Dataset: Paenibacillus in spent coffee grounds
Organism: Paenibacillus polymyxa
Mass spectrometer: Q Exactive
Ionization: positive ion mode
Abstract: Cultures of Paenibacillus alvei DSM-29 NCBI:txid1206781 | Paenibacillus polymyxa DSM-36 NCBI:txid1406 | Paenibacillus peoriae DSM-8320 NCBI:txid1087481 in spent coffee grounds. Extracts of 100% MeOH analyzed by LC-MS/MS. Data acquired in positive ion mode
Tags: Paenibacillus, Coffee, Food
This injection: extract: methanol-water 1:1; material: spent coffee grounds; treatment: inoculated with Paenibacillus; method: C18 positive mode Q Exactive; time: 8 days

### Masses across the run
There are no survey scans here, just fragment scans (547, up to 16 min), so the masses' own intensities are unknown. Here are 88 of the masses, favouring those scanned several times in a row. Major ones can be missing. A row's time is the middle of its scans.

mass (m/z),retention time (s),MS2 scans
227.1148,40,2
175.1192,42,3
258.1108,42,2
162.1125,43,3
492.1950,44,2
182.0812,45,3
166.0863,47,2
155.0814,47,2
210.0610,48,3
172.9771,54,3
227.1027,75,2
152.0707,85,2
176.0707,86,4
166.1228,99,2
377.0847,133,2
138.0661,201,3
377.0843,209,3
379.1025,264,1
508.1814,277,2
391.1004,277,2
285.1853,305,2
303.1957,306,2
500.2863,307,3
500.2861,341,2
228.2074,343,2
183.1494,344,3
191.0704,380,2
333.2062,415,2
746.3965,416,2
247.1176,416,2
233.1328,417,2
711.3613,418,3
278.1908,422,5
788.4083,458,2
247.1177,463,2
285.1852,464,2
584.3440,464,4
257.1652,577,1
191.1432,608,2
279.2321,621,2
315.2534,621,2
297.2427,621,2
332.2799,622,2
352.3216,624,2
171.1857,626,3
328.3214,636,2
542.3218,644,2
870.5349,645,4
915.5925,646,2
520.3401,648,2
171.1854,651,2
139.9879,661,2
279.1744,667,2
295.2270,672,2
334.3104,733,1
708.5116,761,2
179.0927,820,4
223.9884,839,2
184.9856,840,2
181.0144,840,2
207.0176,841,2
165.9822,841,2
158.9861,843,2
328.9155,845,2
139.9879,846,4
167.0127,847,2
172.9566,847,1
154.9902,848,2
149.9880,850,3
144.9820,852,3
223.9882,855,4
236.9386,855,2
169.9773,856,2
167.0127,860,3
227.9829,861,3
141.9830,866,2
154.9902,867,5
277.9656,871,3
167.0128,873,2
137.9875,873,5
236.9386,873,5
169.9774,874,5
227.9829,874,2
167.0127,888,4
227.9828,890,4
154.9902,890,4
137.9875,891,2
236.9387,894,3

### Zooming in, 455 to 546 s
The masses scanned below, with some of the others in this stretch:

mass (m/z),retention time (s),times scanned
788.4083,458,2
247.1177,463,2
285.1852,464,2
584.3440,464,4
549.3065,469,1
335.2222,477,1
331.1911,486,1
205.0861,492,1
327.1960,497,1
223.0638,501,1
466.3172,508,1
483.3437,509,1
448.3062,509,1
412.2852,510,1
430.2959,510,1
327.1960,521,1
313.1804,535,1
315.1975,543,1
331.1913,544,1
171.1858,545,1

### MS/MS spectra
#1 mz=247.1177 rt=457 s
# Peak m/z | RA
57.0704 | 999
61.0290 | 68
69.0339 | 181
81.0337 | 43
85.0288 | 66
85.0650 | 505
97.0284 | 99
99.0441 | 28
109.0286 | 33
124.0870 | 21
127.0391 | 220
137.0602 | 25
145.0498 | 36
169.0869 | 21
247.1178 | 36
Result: The ion is C11H19O6+. Estimated probability 1.00.
Peak assignments: 247.1178 precursor; 127.0391 C6H7O3+ (C5H12O3 lost); 97.0284 C5H5O2+ (C6H14O4 lost); 85.0650 C5H9O+ (C6H10O5 lost); 85.0288 C4H5O2+ (C7H14O4 lost); 81.0337 C5H5O+ (C6H14O5 lost); 69.0339 C4H5O+ (C7H14O5 lost); 61.0290 C2H5O2+ (C9H14O4 lost); 57.0704 C4H9+ (C7H10O6 lost)

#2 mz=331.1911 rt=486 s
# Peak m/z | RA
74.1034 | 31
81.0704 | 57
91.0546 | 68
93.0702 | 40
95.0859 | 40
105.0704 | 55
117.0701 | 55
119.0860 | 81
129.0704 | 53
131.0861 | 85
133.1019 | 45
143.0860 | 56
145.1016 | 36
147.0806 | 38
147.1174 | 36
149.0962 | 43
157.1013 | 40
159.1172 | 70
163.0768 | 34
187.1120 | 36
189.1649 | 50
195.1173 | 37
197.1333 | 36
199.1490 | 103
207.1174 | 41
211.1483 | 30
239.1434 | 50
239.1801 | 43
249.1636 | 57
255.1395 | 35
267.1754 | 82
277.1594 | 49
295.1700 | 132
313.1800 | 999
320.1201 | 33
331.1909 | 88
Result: The ion is C20H27O4+. Estimated probability 0.99.
Peak assignments: 331.1909 precursor; 313.1800 C20H25O3+ (H2O lost); 295.1700 C20H23O2+ (2 H2O lost); 277.1594 C20H21O+ (3 H2O lost); 267.1754 C19H23O+ (CH2O2 + H2O lost); 249.1636 C19H21+; 239.1801 C18H23+ (C2H4O4 lost); 239.1434 C17H19O+ (C3H8O3 lost); 199.1490 C15H19+ (C5H8O4 lost); 189.1649 C14H21+ (C6H6O4 lost); 159.1172 C12H15+ (C8H12O4 lost); 157.1013 C12H13+ (C8H14O4 lost); 149.0962 C10H13O+ (C10H14O3 lost); 143.0860 C11H11+ (C9H16O4 lost); 133.1019 C10H13+ (C10H14O4 lost); 131.0861 C10H11+; 129.0704 C10H9+; 119.0860 C9H11+; 117.0701 C9H9+; 105.0704 C8H9+; 95.0859 C7H11+; 91.0546 C7H7+; 81.0704 C6H9+

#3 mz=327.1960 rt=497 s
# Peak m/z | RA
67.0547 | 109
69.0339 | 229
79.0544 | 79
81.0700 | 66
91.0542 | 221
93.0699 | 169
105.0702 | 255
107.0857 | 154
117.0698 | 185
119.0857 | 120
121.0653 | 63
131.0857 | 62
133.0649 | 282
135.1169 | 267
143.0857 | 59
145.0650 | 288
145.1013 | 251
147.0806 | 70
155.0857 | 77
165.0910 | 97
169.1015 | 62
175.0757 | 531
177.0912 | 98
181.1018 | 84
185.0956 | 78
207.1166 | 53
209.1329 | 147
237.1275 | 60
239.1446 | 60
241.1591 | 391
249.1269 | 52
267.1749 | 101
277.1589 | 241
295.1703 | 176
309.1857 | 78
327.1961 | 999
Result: The ion is C21H27O3+. Estimated probability 0.97.
Peak assignments: 327.1961 precursor; 309.1857 C21H25O2+ (H2O lost); 295.1703 C20H23O2+ (CH4O lost); 277.1589 C20H21O+; 267.1749 C19H23O+ (C2H4O2 lost); 249.1269 C18H17O+; 241.1591 C17H21O+ (C4H6O2 lost); 237.1275 C17H17O+ (C4H10O2 lost); 209.1329 C16H17+ (C5H10O3 lost); 207.1166 C16H15+ (C5H12O3 lost); 185.0956 C13H13O+ (C8H14O2 lost); 181.1018 C14H13+ (C7H14O3 lost); 177.0912 C11H13O2+ (C10H14O lost); 175.0757 C11H11O2+ (C10H16O lost); 169.1015 C13H13+ (C8H14O3 lost); 165.0910 C10H13O2+ (C11H14O lost); 155.0857 C12H11+ (C9H16O3 lost); 147.0806 C10H11O+ (C11H16O2 lost); 145.1013 C11H13+ (C10H14O3 lost); 145.0650 C10H9O+ (C11H18O2 lost); 143.0857 C11H11+ (C10H16O3 lost); 135.1169 C10H15+ (C11H12O3 lost); 133.0649 C9H9O+ (C12H18O2 lost); 131.0857 C10H11+ (C11H16O3 lost); 121.0653 C8H9O+; 119.0857 C9H11+; 117.0698 C9H9+; 107.0857 C8H11+; 105.0702 C8H9+; 93.0699 C7H9+; 91.0542 C7H7+; 81.0700 C6H9+; 79.0544 C6H7+; 69.0339 C4H5O+; 67.0547 C5H7+

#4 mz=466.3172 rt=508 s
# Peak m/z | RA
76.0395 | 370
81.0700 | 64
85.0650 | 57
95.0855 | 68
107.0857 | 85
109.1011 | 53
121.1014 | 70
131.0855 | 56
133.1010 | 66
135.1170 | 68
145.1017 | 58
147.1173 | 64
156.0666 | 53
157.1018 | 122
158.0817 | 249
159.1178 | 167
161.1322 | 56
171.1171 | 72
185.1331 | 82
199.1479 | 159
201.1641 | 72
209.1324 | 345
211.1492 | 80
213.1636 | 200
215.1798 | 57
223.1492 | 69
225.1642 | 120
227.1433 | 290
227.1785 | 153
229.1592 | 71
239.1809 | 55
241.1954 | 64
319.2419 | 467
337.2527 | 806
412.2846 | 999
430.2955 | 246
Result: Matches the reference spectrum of glycocholic acid. Formula C26H43NO6, ion [M+H]+, structure CC(CCC(=O)NCC(=O)O)C1CCC2C3C(O)CC4CC(O)CCC4(C)C3CC(O)C12C.
Peak assignments: 430.2955 C26H40NO4+ (2 H2O lost); 412.2846 C26H38NO3+ (3 H2O lost); 337.2527 C24H33O+; 319.2419 C24H31+; 241.1954 C18H25+; 229.1592 C16H21O+; 227.1433 C16H19O+; 225.1642 C17H21+; 223.1492 C17H19+; 215.1798 C16H23+; 213.1636 C16H21+; 211.1492 C16H19+; 209.1324 C16H17+; 201.1641 C15H21+; 199.1479 C15H19+; 185.1331 C14H17+; 171.1171 C13H15+; 161.1322 C12H17+; 159.1178 C12H15+; 158.0817 C7H12NO3+; 157.1018 C12H13+; 147.1173 C11H15+; 145.1017 C11H13+; 135.1170 C10H15+; 133.1010 C10H13+; 131.0855 C10H11+; 121.1014 C9H13+; 109.1011 C8H13+; 107.0857 C8H11+; 95.0855 C7H11+; 85.0650 C5H9O+; 81.0700 C6H9+; 76.0395 C2H6NO2+

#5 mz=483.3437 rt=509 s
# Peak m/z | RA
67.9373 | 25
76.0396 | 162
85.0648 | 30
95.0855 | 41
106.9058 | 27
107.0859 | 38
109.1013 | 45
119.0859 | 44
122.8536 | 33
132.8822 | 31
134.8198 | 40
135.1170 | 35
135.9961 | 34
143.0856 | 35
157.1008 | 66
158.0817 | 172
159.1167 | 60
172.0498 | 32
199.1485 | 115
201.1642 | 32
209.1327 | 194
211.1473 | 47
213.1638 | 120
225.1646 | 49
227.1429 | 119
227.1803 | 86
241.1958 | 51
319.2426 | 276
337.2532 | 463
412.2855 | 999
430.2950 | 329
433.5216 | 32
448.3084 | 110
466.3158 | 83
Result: Elutes with scan 4, and together they fit one molecule, C26H43NO6, as [M+H]+ there and [M+NH4]+ here. Formula C26H43NO6, ion [M+NH4]+. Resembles glycocholic acid (O=C(O)CNC(=O)CCC(C)C1CCC2C3C(O)CC4CC(O)CCC4(C)C3CC(O)C12C) but not peak for peak; possibly an isomer.
Peak assignments: 430.2950 C26H40NO4+ (2 H2O + NH3 lost); 412.2855 C26H38NO3+; 337.2532 C24H33O+; 319.2426 C24H31+; 241.1958 C18H25+; 227.1803 C17H23+; 227.1429 C16H19O+; 225.1646 C17H21+; 213.1638 C16H21+; 209.1327 C16H17+; 201.1642 C15H21+; 199.1485 C15H19+; 159.1167 C12H15+; 158.0817 C7H12NO3+; 157.1008 C12H13+; 107.0859 C8H11+; 95.0855 C7H11+; 85.0648 C5H9O+; 76.0396 C2H6NO2+

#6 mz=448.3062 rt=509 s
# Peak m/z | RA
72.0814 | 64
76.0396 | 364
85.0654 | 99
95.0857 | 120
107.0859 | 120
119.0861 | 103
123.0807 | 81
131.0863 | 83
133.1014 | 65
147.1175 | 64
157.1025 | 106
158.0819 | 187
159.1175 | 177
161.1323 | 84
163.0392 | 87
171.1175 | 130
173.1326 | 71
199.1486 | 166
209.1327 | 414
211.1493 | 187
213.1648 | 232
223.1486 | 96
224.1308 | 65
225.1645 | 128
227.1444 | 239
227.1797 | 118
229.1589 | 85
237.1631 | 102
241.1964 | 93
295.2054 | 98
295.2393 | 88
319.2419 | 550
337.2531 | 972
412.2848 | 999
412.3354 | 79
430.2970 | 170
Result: Comes out with scan 4, and the two masses fit one molecule, C26H43NO6, as [M+H]+ there and [M+H-H2O]+ here. Putatively glycocholic acid (C26H43NO6, [M+H-H2O]+): CC(CCC(=O)NCC(=O)O)C1CCC2C3C(O)CC4CC(O)CCC4(C)C3CC(O)C12C.
Peak assignments: 430.2970 C26H40NO4+ (H2O lost); 412.2848 C26H38NO3+ (2 H2O lost); 337.2531 C24H33O+; 319.2419 C24H31+; 241.1964 C18H25+; 237.1631 C18H21+; 229.1589 C16H21O+; 227.1797 C17H23+; 225.1645 C17H21+; 223.1486 C17H19+; 213.1648 C16H21+; 211.1493 C16H19+; 209.1327 C16H17+; 199.1486 C15H19+; 173.1326 C13H17+; 171.1175 C13H15+; 161.1323 C12H17+; 159.1175 C12H15+; 158.0819 C7H12NO3+; 147.1175 C11H15+; 133.1014 C10H13+; 131.0863 C10H11+; 119.0861 C9H11+; 107.0859 C8H11+; 95.0857 C7H11+; 85.0654 C5H9O+; 76.0396 C2H6NO2+

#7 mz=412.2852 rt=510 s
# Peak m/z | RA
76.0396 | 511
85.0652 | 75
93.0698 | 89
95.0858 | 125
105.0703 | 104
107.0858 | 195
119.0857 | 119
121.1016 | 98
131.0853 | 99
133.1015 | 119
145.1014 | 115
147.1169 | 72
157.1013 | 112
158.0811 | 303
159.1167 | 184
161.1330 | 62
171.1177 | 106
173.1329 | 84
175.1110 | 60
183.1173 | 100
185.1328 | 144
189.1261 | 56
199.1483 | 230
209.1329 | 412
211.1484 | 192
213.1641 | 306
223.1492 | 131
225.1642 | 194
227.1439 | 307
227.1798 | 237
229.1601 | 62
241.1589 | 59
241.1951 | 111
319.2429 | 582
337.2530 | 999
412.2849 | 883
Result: The ion is C26H38NO3+. Estimated probability 0.99.
Peak assignments: 412.2849 precursor; 337.2530 C24H33O+ (C2H5NO2 lost); 319.2429 C24H31+ (C2H7NO3 lost); 241.1951 C18H25+ (C8H13NO3 lost); 241.1589 C17H21O+ (C9H17NO2 lost); 227.1798 C17H23+ (C9H15NO3 lost); 227.1439 C16H19O+ (C10H19NO2 lost); 225.1642 C17H21+ (C9H17NO3 lost); 223.1492 C17H19+ (C9H19NO3 lost); 213.1641 C16H21+ (C10H17NO3 lost); 211.1484 C16H19+; 209.1329 C16H17+; 199.1483 C15H19+; 185.1328 C14H17+; 183.1173 C14H15+; 175.1110 C12H15O+; 173.1329 C13H17+; 171.1177 C13H15+; 161.1330 C12H17+; 159.1167 C12H15+; 158.0811 C7H12NO3+; 157.1013 C12H13+; 147.1169 C11H15+; 145.1014 C11H13+; 133.1015 C10H13+; 131.0853 C10H11+; 121.1016 C9H13+; 119.0857 C9H11+; 107.0858 C8H11+; 105.0703 C8H9+; 95.0858 C7H11+; 93.0698 C7H9+; 85.0652 C5H9O+; 76.0396 C2H6NO2+

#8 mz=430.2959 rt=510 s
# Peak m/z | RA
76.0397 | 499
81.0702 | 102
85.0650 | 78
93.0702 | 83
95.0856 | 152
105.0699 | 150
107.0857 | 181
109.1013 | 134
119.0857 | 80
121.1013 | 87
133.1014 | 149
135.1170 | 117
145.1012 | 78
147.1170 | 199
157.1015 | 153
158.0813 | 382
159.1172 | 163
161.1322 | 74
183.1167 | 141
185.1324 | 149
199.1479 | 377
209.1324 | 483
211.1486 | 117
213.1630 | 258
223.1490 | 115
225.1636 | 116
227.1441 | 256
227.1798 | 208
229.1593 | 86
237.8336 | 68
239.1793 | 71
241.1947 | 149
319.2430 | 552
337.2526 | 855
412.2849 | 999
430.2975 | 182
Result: Appears at about the same time as scan 4, and together they fit one molecule, C26H43NO6, as [M+H]+ there and [M+H-2H2O]+ here. That would make the ion C26H40NO4+.
Peak assignments: 430.2975 precursor; 412.2849 C26H38NO3+ (H2O lost); 337.2526 C24H33O+ (C2H7NO3 lost); 319.2430 C24H31+; 241.1947 C18H25+ (C8H15NO4 lost); 239.1793 C18H23+ (C8H17NO4 lost); 229.1593 C16H21O+; 227.1798 C17H23+; 227.1441 C16H19O+; 225.1636 C17H21+; 223.1490 C17H19+; 211.1486 C16H19+; 209.1324 C16H17+; 199.1479 C15H19+; 185.1324 C14H17+; 183.1167 C14H15+; 161.1322 C12H17+; 159.1172 C12H15+; 158.0813 C7H12NO3+; 157.1015 C12H13+; 147.1170 C11H15+; 145.1012 C11H13+; 135.1170 C10H15+; 133.1014 C10H13+; 121.1013 C9H13+; 119.0857 C9H11+; 109.1013 C8H13+; 107.0857 C8H11+; 105.0699 C8H9+; 95.0856 C7H11+; 93.0702 C7H9+; 85.0650 C5H9O+; 81.0702 C6H9+; 76.0397 C2H6NO2+

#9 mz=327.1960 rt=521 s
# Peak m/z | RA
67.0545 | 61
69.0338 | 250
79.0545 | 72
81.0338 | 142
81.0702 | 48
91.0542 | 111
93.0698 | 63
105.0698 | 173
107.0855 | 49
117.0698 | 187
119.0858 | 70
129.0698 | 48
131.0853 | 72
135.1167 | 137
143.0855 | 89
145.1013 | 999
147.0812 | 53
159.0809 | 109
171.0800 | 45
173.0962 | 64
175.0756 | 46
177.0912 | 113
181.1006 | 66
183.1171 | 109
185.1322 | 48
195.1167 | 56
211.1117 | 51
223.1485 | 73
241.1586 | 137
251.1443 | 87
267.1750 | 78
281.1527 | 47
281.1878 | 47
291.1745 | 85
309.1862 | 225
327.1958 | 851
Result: The ion is C21H27O3+. Estimated probability 0.99.
Peak assignments: 327.1958 precursor; 309.1862 C21H25O2+ (H2O lost); 291.1745 C21H23O+ (2 H2O lost); 267.1750 C19H23O+ (C2H4O2 lost); 251.1443 C18H19O+ (C3H8O2 lost); 241.1586 C17H21O+ (C4H6O2 lost); 223.1485 C17H19+ (C4H8O3 lost); 211.1117 C15H15O+ (C6H12O2 lost); 195.1167 C15H15+ (C6H12O3 lost); 185.1322 C14H17+ (C7H10O3 lost); 183.1171 C14H15+ (C7H12O3 lost); 181.1006 C14H13+ (C7H14O3 lost); 177.0912 C11H13O2+ (C10H14O lost); 175.0756 C11H11O2+ (C10H16O lost); 173.0962 C12H13O+ (C9H14O2 lost); 171.0800 C12H11O+ (C9H16O2 lost); 159.0809 C11H11O+ (C10H16O2 lost); 147.0812 C10H11O+ (C11H16O2 lost); 145.1013 C11H13+ (C10H14O3 lost); 143.0855 C11H11+ (C10H16O3 lost); 135.1167 C10H15+ (C11H12O3 lost); 131.0853 C10H11+ (C11H16O3 lost); 129.0698 C10H9+ (C11H18O3 lost); 119.0858 C9H11+; 117.0698 C9H9+; 107.0855 C8H11+; 105.0698 C8H9+; 93.0698 C7H9+; 91.0542 C7H7+; 81.0702 C6H9+; 81.0338 C5H5O+; 79.0545 C6H7+; 69.0338 C4H5O+; 67.0545 C5H7+

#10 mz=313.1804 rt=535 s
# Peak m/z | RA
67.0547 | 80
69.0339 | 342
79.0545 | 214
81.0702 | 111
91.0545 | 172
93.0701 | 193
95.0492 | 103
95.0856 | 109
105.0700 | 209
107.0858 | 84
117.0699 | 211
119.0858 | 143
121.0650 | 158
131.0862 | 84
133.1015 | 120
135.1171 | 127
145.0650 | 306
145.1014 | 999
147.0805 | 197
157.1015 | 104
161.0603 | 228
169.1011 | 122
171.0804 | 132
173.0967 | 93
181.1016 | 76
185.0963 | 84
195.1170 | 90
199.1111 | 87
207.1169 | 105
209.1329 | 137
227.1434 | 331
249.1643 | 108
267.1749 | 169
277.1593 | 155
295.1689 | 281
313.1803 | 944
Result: The ion is C20H25O3+. Estimated probability 1.00.
Peak assignments: 313.1803 precursor; 295.1689 C20H23O2+ (H2O lost); 277.1593 C20H21O+ (2 H2O lost); 267.1749 C19H23O+ (CH2O2 lost); 249.1643 C19H21+ (CH2O2 + H2O lost); 227.1434 C16H19O+ (C4H6O2 lost); 209.1329 C16H17+ (C4H8O3 lost); 207.1169 C16H15+ (C4H10O3 lost); 199.1111 C14H15O+ (C6H10O2 lost); 195.1170 C15H15+ (C5H10O3 lost); 185.0963 C13H13O+ (C7H12O2 lost); 181.1016 C14H13+ (C6H12O3 lost); 173.0967 C12H13O+ (C8H12O2 lost); 171.0804 C12H11O+ (C8H14O2 lost); 169.1011 C13H13+ (C7H12O3 lost); 161.0603 C10H9O2+ (C10H16O lost); 157.1015 C12H13+ (C8H12O3 lost); 147.0805 C10H11O+ (C10H14O2 lost); 145.1014 C11H13+ (C9H12O3 lost); 145.0650 C10H9O+ (C10H16O2 lost); 135.1171 C10H15+ (C10H10O3 lost); 133.1015 C10H13+ (C10H12O3 lost); 131.0862 C10H11+ (C10H14O3 lost); 121.0650 C8H9O+ (C12H16O2 lost); 119.0858 C9H11+ (C11H14O3 lost); 117.0699 C9H9+ (C11H16O3 lost); 107.0858 C8H11+; 105.0700 C8H9+; 95.0856 C7H11+; 95.0492 C6H7O+; 93.0701 C7H9+; 91.0545 C7H7+; 81.0702 C6H9+; 79.0545 C6H7+; 69.0339 C4H5O+; 67.0547 C5H7+

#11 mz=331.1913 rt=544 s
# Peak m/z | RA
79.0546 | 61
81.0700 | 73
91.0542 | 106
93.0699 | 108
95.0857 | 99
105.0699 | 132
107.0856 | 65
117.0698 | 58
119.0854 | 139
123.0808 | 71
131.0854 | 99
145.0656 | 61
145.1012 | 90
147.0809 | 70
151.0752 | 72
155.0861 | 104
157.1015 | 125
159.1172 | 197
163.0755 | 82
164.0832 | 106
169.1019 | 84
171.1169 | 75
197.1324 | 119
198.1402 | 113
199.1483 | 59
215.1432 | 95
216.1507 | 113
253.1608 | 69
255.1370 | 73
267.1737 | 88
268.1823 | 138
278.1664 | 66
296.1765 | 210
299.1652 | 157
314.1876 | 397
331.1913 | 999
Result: The ion is C20H27O4+. Estimated probability 0.93.
Peak assignments: 331.1913 precursor; 314.1876 C20H26O3+•; 299.1652 C19H23O3+ (CH4O lost); 296.1765 C20H24O2+•; 278.1664 C20H22O+•; 268.1823 C19H24O+•; 267.1737 C19H23O+ (CH2O2 + H2O lost); 216.1507 C15H20O+•; 215.1432 C15H19O+ (C5H8O3 lost); 199.1483 C15H19+ (C5H8O4 lost); 198.1402 C15H18+•; 197.1324 C15H17+ (C5H10O4 lost); 171.1169 C13H15+ (C7H12O4 lost); 169.1019 C13H13+ (C7H14O4 lost); 164.0832 C10H12O2+•; 163.0755 C10H11O2+ (C10H16O2 lost); 159.1172 C12H15+ (C8H12O4 lost); 157.1015 C12H13+ (C8H14O4 lost); 155.0861 C12H11+ (C8H16O4 lost); 151.0752 C9H11O2+ (C11H16O2 lost); 147.0809 C10H11O+ (C10H16O3 lost); 145.1012 C11H13+ (C9H14O4 lost); 145.0656 C10H9O+ (C10H18O3 lost); 131.0854 C10H11+; 123.0808 C8H11O+; 119.0854 C9H11+; 117.0698 C9H9+; 107.0856 C8H11+; 105.0699 C8H9+; 95.0857 C7H11+; 93.0699 C7H9+; 91.0542 C7H7+; 81.0700 C6H9+; 79.0546 C6H7+

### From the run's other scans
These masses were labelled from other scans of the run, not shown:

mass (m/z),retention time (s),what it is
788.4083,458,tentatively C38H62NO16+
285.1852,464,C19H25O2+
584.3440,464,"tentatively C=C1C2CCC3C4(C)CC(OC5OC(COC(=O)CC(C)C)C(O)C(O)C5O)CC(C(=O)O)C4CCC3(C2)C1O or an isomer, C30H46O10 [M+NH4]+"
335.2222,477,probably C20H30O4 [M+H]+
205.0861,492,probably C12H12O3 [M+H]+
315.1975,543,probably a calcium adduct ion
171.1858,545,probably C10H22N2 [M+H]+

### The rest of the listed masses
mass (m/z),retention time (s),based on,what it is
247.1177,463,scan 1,C11H19O6+
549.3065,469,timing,probably [M+H-H2O]+ of the molecule that gives 584.3440 (C30H46O10)
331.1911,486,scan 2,C20H27O4+
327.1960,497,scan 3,C21H27O3+
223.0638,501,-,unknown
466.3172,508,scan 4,"putatively glycocholic acid, C26H43NO6 [M+H]+"
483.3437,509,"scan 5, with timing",probably [M+NH4]+ of the molecule that gives 466.3172 (putatively glycocholic acid)
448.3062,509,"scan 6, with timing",probably [M+H-H2O]+ of the molecule that gives 466.3172 (putatively glycocholic acid)
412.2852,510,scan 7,C26H38NO3+
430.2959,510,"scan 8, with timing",probably [M+H-2H2O]+ of the molecule that gives 466.3172 (putatively glycocholic acid)
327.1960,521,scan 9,C21H27O3+
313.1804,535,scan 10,C20H25O3+
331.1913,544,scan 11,C20H27O4+

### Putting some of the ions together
- At 464 s, 2 masses probably come from one molecule, tentatively C=C1C2CCC3C4(C)CC(OC5OC(COC(=O)CC(C)C)C(O)C(O)C5O)CC(C(=O)O)C4CCC3(C2)C1O or an isomer (C30H46O10): 584.3440 [M+NH4]+ and 549.3065 [M+H-H2O]+.
- At 508 s, 4 masses probably come from one molecule, putatively glycocholic acid (C26H43NO6): 466.3172 [M+H]+, 483.3437 [M+NH4]+, 448.3062 [M+H-H2O]+ and 430.2959 [M+H-2H2O]+.